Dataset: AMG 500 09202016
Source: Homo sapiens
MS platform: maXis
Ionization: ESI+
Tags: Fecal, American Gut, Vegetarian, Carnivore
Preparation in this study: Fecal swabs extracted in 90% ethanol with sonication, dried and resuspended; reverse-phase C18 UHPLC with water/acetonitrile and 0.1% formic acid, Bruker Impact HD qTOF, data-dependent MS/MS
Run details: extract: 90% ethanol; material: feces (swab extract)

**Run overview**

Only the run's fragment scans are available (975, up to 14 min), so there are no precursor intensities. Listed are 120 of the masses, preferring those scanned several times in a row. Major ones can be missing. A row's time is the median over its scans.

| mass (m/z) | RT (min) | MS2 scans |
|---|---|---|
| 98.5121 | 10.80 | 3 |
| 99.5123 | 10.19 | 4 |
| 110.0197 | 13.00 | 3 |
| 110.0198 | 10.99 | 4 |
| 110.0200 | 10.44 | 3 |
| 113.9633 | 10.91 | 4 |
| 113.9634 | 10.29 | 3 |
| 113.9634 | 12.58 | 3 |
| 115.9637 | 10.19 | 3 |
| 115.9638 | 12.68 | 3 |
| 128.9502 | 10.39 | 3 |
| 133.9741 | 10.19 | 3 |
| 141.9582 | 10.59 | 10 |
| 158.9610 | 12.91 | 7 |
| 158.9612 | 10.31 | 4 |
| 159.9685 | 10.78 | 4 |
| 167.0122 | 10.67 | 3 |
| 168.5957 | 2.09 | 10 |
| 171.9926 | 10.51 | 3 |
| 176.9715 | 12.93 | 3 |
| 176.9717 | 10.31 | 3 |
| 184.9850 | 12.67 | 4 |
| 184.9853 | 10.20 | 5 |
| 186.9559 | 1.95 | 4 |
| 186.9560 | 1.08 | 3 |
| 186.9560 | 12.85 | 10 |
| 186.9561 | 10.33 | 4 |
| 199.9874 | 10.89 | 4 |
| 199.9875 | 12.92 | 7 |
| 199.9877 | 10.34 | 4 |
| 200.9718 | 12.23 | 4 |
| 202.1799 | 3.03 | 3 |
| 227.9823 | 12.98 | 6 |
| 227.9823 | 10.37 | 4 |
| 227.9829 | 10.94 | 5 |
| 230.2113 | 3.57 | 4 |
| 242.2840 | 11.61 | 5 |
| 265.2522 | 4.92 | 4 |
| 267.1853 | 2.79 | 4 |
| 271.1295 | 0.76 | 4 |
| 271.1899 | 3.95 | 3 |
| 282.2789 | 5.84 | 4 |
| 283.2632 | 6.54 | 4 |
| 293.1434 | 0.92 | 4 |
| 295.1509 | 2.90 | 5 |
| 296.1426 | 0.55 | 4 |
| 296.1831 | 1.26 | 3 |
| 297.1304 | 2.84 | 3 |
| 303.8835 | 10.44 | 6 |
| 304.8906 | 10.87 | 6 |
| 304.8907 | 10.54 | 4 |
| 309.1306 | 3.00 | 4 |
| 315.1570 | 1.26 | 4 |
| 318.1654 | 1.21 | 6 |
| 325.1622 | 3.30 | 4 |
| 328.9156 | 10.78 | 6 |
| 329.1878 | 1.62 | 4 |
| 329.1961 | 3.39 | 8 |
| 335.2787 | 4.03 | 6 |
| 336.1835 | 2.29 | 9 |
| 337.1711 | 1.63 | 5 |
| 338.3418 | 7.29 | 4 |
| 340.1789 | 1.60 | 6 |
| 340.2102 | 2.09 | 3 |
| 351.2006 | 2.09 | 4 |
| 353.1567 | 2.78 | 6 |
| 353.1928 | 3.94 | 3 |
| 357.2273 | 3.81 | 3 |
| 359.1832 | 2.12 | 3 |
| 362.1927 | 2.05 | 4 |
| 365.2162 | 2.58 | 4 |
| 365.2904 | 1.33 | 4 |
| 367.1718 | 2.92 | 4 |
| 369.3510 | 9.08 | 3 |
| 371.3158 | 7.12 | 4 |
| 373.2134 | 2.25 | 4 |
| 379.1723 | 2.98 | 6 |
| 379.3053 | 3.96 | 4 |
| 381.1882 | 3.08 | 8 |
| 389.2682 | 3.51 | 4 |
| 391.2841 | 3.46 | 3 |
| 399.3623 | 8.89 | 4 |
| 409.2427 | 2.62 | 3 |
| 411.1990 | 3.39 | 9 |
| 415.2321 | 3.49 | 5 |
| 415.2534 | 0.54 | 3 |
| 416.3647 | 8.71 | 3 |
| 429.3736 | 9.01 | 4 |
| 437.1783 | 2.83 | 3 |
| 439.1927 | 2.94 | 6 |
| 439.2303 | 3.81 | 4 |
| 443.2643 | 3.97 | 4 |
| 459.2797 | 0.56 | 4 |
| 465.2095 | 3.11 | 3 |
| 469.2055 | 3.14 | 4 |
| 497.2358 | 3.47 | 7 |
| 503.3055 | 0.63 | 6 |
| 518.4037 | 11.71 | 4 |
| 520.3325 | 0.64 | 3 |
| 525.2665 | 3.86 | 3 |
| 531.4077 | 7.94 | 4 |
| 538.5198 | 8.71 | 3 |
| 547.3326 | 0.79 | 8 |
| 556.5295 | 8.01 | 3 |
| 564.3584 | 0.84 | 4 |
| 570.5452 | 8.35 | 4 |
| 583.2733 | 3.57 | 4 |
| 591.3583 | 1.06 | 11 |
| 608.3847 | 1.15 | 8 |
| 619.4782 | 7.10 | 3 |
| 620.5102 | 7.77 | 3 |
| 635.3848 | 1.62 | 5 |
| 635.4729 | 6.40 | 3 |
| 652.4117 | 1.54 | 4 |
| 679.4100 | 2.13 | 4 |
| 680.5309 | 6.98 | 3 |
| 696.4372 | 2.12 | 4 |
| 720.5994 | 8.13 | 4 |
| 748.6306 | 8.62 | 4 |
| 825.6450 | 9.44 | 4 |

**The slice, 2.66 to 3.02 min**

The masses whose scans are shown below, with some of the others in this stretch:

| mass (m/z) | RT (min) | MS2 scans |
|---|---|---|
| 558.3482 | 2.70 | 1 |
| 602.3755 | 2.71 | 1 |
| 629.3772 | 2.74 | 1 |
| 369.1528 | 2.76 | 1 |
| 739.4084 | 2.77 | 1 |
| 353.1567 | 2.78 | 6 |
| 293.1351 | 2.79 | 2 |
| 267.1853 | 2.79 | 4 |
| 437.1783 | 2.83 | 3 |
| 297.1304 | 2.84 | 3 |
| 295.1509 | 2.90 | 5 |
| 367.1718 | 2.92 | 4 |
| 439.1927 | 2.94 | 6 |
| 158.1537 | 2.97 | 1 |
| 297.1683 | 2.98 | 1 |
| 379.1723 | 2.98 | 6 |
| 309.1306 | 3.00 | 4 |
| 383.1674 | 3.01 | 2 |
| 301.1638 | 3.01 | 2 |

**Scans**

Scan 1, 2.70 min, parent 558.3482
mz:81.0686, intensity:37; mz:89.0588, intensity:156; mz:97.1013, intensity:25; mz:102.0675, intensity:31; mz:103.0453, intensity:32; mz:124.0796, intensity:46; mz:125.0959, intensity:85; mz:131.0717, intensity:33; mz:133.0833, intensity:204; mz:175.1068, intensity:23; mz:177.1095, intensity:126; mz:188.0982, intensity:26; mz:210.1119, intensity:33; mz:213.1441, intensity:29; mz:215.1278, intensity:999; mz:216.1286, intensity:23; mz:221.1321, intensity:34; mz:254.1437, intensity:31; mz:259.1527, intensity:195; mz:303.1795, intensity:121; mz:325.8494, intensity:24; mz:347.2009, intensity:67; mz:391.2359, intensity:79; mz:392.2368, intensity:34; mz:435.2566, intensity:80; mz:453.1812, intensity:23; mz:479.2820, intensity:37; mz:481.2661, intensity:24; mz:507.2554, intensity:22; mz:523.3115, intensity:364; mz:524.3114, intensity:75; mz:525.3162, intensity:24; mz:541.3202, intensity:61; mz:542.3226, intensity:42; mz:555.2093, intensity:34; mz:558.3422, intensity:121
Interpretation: C25H52NO12+; most likely C25H48O12 as [M+NH4]+. No structure assigned.
Structure candidates for C25H48O12 [M+NH4]+, most likely first:
0.13 O=C(O)CCCCCCCC(=O)OCCOCCOCCOCCOCCOCCOCCOCCO (in silico)
0.09 O=C(CCCCCCCC(=O)OCCOCCOCCOCCO)OCCOCCOCCOCCO (in silico)
0.78 none of these
Peak assignments:
558.3422 C25H52NO12+ precursor
541.3202 C25H49O12+ loss of NH3
523.3115 C25H47O11+ loss of H2O + NH3
303.1795 C15H27O6+
259.1527 C13H23O5+
215.1278 C11H19O4+
125.0959 C8H13O+
89.0588 C4H9O2+

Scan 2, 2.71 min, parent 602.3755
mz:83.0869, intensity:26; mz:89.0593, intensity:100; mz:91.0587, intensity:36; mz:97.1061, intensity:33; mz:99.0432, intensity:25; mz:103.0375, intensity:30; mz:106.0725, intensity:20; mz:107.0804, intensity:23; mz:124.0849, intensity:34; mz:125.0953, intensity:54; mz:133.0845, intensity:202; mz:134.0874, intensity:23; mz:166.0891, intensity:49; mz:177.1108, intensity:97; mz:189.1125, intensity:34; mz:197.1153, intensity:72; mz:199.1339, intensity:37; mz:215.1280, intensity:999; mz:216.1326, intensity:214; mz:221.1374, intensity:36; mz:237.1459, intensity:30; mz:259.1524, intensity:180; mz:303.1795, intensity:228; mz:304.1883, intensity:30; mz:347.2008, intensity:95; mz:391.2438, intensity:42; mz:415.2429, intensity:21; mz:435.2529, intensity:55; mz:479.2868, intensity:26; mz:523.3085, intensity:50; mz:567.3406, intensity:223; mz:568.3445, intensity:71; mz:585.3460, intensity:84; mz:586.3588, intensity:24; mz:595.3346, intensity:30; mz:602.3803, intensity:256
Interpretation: C27H56NO13+; most likely C27H52O13 as [M+NH4]+. No structure assigned.
Structure candidates for C27H52O13 [M+NH4]+, most likely first:
0.15 O=C(O)CCCCCCCC(=O)OCCOCCOCCOCCOCCOCCOCCOCCOCCO (in silico)
0.07 O=C(CCCCCCCC(=O)OCCOCCOCCOCCOCCO)OCCOCCOCCOCCO (in silico)
0.78 none of these
Peak assignments:
585.3460 C27H53O13+ loss of NH3
523.3085 C25H47O11+
303.1795 C15H27O6+
259.1524 C13H23O5+
215.1280 C11H19O4+
177.1108 C8H17O4+
133.0845 C6H13O3+
125.0953 C8H13O+
89.0593 C4H9O2+

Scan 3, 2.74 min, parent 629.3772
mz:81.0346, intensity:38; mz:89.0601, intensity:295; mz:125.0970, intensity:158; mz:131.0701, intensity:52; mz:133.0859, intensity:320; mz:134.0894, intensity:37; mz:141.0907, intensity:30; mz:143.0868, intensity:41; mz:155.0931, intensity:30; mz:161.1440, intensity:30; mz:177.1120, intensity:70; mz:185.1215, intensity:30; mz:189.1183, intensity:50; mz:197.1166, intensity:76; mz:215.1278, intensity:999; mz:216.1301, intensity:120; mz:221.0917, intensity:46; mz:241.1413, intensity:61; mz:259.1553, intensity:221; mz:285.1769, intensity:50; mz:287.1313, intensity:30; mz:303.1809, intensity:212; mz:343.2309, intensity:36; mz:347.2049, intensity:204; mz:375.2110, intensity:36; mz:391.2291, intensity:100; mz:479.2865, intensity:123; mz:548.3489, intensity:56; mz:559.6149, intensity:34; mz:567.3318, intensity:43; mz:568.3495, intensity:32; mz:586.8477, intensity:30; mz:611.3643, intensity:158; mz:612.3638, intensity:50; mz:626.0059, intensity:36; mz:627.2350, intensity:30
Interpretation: C29H57O14+; most likely C29H56O14 as [M+H]+. No structure assigned.
Structure candidates for C29H56O14 [M+H]+, most likely first:
0.20 O=C(O)CCCCCCCC(=O)OCCOCCOCCOCCOCCOCCOCCOCCOCCOCCO (in silico)
0.80 none of these
Peak assignments:
611.3643 C29H55O13+ loss of H2O
347.2049 C17H31O7+
215.1278 C11H19O4+
197.1166 C11H17O3+
177.1120 C8H17O4+
133.0859 C6H13O3+
131.0701 C6H11O3+
89.0601 C4H9O2+

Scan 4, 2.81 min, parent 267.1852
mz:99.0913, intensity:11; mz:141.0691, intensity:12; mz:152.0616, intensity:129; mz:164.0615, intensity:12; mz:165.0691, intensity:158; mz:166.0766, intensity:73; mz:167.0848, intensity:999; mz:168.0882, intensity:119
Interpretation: C18H23N2+; most likely C18H22N2 as [M+H]+. No structure assigned. Likely class: Benzene and substituted derivatives.
Structure candidates for C18H22N2 [M+H]+, most likely first:
0.26 Cyclizine, CN1CCN(C(c2ccccc2)c2ccccc2)CC1
0.74 none of these
Peak assignments:
167.0848 C13H11+
165.0691 C13H9+
152.0616 C12H8+•

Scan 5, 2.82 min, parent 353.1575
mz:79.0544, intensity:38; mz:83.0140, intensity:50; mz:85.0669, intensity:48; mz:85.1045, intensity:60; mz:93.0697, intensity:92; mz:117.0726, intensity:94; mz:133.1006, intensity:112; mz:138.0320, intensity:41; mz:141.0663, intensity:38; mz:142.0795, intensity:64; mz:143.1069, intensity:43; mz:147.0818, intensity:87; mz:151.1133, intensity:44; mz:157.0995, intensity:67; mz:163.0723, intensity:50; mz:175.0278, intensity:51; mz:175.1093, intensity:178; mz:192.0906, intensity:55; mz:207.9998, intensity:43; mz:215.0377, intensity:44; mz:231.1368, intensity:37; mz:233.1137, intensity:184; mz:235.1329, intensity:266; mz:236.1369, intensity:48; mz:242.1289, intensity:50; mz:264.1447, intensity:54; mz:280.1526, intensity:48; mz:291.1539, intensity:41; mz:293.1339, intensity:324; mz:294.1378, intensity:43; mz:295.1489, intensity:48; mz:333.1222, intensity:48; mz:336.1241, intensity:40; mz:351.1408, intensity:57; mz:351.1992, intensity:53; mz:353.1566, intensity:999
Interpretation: Tentative composition C16H26NaO7+. This scan alone may not settle the call.
Peak assignments:
353.1566 C16H26NaO7+ precursor
293.1339 C14H22NaO5+ loss of C2H4O2
235.1329 C14H19O3+
233.1137 C12H18NaO3+
231.1368 C15H19O2+
175.1093 C10H16NaO+
163.0723 C8H12NaO2+
143.1069 C8H15O2+
133.1006 C10H13+
93.0697 C7H9+
79.0544 C6H7+

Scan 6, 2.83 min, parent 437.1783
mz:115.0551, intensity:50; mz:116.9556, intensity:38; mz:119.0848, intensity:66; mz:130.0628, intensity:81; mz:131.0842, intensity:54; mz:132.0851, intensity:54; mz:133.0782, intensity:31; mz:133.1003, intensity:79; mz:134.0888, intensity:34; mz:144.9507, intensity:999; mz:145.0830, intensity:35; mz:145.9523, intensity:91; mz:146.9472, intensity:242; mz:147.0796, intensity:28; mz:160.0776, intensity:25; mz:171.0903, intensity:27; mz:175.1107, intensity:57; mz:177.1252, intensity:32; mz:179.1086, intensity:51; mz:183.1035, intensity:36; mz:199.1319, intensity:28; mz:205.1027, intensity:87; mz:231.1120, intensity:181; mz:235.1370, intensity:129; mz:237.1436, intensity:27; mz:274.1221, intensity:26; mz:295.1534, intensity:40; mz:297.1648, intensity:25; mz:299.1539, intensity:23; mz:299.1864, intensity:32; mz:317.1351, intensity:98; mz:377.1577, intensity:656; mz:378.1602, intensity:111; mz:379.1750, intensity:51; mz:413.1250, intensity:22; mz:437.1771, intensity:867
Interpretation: The ion is C20H30NaO9+. This scan alone may not settle the call.

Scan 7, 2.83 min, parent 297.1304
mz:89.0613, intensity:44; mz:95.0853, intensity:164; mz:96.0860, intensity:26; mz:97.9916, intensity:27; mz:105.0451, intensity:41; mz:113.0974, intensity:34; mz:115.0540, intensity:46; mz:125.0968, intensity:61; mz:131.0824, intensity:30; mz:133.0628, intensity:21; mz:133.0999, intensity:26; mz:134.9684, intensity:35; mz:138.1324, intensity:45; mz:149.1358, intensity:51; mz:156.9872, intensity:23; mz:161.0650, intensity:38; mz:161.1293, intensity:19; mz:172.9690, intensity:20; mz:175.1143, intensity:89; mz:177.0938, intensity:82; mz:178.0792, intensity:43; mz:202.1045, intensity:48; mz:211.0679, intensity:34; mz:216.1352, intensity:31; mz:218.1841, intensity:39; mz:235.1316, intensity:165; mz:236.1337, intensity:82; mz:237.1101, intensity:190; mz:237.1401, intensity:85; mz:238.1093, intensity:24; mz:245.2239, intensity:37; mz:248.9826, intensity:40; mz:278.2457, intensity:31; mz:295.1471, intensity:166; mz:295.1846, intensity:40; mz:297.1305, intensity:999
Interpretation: The ion is C13H22NaO6+. This scan alone may not settle the call.

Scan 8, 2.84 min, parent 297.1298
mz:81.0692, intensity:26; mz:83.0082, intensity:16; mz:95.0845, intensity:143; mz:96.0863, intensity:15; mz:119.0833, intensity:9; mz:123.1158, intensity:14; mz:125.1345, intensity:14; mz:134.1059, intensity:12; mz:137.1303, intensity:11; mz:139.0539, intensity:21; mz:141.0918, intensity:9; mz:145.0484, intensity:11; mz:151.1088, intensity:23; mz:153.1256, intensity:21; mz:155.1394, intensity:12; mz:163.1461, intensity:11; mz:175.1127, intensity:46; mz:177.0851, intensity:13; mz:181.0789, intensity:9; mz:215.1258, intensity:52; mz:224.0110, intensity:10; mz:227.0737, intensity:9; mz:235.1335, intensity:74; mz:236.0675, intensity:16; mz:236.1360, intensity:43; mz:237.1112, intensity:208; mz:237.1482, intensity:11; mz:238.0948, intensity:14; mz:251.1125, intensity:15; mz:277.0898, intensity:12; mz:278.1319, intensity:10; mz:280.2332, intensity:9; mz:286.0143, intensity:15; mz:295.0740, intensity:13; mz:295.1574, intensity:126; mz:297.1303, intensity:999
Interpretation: C13H22NaO6+; most likely C13H22O6 as [M+Na]+. No structure assigned. This scan alone may not settle the call.
Structure candidates for C13H22O6 [M+Na]+, most likely first:
0.17 2,2-bis(acetyloxymethyl)pentyl acetate, CCCC(COC(C)=O)(COC(C)=O)COC(C)=O
0.08 (3,5-diacetyloxy-2,4-dimethylpentyl) acetate, CC(=O)OCC(C)C(OC(C)=O)C(C)COC(C)=O
0.75 none of these
Peak assignments:
297.1303 C13H22NaO6+ precursor
237.1112 C13H17O4+
151.1088 C8H16NaO+
145.0484 C6H9O4+
139.0539 C11H7+
123.1158 C9H15+
95.0845 C7H11+
81.0692 C6H9+

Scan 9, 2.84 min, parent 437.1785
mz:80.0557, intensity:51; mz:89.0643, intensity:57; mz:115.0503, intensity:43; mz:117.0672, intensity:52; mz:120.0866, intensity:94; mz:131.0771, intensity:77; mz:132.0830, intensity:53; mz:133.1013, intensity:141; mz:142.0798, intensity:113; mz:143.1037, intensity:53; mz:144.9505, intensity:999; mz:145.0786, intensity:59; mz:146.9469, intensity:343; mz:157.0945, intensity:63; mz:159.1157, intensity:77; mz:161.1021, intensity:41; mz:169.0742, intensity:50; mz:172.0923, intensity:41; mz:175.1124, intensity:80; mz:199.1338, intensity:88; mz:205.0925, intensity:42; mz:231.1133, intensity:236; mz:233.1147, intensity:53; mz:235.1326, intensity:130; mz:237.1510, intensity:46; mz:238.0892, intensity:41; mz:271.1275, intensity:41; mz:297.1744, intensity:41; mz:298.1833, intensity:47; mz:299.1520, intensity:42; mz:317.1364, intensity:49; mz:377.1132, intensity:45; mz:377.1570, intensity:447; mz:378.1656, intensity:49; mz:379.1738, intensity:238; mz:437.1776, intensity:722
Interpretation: Tentative composition C20H30NaO9+. This scan alone may not settle the call.

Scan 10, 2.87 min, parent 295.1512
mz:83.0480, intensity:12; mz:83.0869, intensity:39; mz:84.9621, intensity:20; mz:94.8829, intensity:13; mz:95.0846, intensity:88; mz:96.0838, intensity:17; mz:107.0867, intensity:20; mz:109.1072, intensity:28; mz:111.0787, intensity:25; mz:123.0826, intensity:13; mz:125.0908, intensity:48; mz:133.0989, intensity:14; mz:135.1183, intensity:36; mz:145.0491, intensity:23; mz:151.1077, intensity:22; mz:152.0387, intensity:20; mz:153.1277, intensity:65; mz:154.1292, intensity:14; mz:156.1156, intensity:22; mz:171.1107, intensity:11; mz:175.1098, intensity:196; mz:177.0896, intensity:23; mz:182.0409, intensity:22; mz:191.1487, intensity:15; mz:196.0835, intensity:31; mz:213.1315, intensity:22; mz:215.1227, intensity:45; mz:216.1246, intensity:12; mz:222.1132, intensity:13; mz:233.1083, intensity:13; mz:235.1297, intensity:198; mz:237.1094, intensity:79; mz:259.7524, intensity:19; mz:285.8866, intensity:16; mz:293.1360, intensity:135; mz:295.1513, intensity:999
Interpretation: C14H24NaO5+; most likely C14H24O5 as [M+Na]+. No structure assigned.

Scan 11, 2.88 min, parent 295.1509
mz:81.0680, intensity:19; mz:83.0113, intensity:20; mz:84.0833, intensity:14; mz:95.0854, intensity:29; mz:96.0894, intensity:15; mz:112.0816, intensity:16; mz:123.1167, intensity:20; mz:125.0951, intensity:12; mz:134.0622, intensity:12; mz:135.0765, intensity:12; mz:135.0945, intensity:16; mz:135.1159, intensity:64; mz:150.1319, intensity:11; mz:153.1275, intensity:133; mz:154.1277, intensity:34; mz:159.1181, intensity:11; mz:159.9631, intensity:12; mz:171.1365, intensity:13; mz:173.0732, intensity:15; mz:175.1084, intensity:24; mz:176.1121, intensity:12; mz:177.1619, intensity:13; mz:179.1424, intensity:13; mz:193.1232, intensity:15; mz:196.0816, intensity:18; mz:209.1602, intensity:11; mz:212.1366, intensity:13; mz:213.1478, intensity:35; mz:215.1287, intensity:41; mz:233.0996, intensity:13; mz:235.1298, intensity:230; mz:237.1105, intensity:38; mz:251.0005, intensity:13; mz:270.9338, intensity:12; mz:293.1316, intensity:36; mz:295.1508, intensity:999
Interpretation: C14H24NaO5+; most likely C14H24O5 as [M+Na]+. No structure assigned.
Structure candidates for C14H24O5 [M+Na]+, most likely first:
0.31 CC(=O)OC1CC(C(C)(C)O)C(OC(C)=O)CC1C
0.05 CC(=O)OCC(C)C1OCC(OC(C)=O)C(C)C1C
0.05 CCC1(C(C)C)OC(OC(C)=O)C(OC(C)=O)C1C
0.04 [(3R,4S)-2-acetyloxy-4,5,5-triethyloxolan-3-yl] acetate, CCC1C(OC(C)=O)C(OC(C)=O)OC1(CC)CC
0.55 none of these
Peak assignments:
295.1508 C14H24NaO5+ precursor
235.1298 C12H20NaO3+ loss of C2H4O2
213.1478 C12H21O3+ loss of C2H3NaO2
179.1424 C12H19O+
175.1084 C10H16NaO+
171.1365 C10H19O2+
153.1275 C10H17O+
135.1159 C10H15+
125.0951 C8H13O+
123.1167 C9H15+
95.0854 C7H11+

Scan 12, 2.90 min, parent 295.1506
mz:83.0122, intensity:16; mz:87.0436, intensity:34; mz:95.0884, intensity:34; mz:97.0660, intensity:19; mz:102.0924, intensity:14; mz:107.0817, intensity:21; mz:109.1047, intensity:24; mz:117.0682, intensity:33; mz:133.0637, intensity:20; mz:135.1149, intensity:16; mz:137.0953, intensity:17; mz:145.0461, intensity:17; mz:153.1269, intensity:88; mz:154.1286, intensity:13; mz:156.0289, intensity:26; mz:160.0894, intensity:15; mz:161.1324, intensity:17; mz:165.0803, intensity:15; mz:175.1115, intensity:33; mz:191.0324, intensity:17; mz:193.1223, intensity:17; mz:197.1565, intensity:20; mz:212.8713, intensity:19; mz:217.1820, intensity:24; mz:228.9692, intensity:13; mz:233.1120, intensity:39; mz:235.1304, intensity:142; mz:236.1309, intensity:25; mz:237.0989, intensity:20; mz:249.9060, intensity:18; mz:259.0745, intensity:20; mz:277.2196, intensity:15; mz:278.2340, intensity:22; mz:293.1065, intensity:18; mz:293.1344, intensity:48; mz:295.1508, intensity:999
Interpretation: Tentative composition C14H24NaO5+.

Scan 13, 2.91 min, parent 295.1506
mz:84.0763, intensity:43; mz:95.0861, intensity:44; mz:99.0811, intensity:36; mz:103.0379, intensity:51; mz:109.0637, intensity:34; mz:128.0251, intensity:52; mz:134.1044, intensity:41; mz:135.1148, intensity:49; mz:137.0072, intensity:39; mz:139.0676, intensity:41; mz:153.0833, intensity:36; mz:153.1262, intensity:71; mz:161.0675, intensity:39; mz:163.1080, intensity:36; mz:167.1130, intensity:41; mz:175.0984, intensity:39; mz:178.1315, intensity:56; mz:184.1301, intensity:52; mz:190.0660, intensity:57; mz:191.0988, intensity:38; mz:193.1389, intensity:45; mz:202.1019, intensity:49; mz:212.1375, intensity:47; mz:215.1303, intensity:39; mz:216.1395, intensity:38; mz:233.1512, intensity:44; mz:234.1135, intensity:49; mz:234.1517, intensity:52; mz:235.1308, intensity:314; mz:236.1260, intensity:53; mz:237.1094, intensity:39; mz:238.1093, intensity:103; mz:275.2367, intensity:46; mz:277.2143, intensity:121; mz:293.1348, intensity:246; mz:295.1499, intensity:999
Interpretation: The ion is C14H24NaO5+. This scan alone may not settle the call.

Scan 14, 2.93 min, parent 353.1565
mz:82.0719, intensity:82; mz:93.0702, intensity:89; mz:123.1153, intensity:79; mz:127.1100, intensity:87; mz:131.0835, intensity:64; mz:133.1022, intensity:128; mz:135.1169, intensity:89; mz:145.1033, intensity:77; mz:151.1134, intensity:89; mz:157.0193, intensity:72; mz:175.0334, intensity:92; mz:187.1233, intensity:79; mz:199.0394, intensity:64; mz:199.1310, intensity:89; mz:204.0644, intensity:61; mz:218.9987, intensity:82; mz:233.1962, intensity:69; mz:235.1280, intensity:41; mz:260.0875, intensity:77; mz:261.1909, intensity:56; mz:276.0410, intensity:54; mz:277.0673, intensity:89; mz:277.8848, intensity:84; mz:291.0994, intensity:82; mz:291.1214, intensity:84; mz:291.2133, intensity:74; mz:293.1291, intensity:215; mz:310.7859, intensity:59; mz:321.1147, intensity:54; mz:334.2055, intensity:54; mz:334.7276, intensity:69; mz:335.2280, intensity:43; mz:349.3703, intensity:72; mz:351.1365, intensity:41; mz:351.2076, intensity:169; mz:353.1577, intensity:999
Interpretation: Tentative composition C16H26NaO7+.

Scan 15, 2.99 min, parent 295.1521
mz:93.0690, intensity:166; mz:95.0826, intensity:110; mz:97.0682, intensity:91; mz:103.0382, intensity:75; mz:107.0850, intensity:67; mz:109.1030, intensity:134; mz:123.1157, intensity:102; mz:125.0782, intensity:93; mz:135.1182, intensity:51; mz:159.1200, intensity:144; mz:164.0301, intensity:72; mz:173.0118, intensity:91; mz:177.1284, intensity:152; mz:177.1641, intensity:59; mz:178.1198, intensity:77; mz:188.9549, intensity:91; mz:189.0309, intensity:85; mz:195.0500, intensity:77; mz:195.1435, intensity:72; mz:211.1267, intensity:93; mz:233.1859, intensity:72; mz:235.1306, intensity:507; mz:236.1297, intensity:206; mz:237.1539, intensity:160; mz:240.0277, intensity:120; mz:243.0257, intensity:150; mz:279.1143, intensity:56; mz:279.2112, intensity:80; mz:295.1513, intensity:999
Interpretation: The ion is C14H24NaO5+. This scan alone may not settle the call.

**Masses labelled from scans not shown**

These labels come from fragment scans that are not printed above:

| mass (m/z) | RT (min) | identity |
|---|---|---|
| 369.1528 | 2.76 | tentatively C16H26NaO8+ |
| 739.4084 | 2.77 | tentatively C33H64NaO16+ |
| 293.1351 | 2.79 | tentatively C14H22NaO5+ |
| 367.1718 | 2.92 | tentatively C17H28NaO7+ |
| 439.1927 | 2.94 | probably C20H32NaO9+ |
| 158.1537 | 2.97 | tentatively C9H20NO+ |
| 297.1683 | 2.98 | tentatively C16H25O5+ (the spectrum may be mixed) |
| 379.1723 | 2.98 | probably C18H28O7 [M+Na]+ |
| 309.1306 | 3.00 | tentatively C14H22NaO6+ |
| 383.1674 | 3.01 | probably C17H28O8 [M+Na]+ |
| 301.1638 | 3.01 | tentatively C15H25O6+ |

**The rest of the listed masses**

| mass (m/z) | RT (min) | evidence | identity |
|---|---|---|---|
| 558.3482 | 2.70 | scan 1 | probably C25H48O12 [M+NH4]+ |
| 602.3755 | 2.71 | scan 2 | probably C27H52O13 [M+NH4]+ |
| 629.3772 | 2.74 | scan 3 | probably C29H56O14 [M+H]+ |
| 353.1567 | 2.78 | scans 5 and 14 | tentatively C16H26NaO7+ |
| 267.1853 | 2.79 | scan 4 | probably C18H22N2 [M+H]+ |
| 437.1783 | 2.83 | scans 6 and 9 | probably C20H30NaO9+ |
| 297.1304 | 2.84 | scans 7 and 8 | probably C13H22O6 [M+Na]+ |
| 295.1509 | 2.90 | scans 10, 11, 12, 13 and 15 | probably C14H24O5 [M+Na]+ |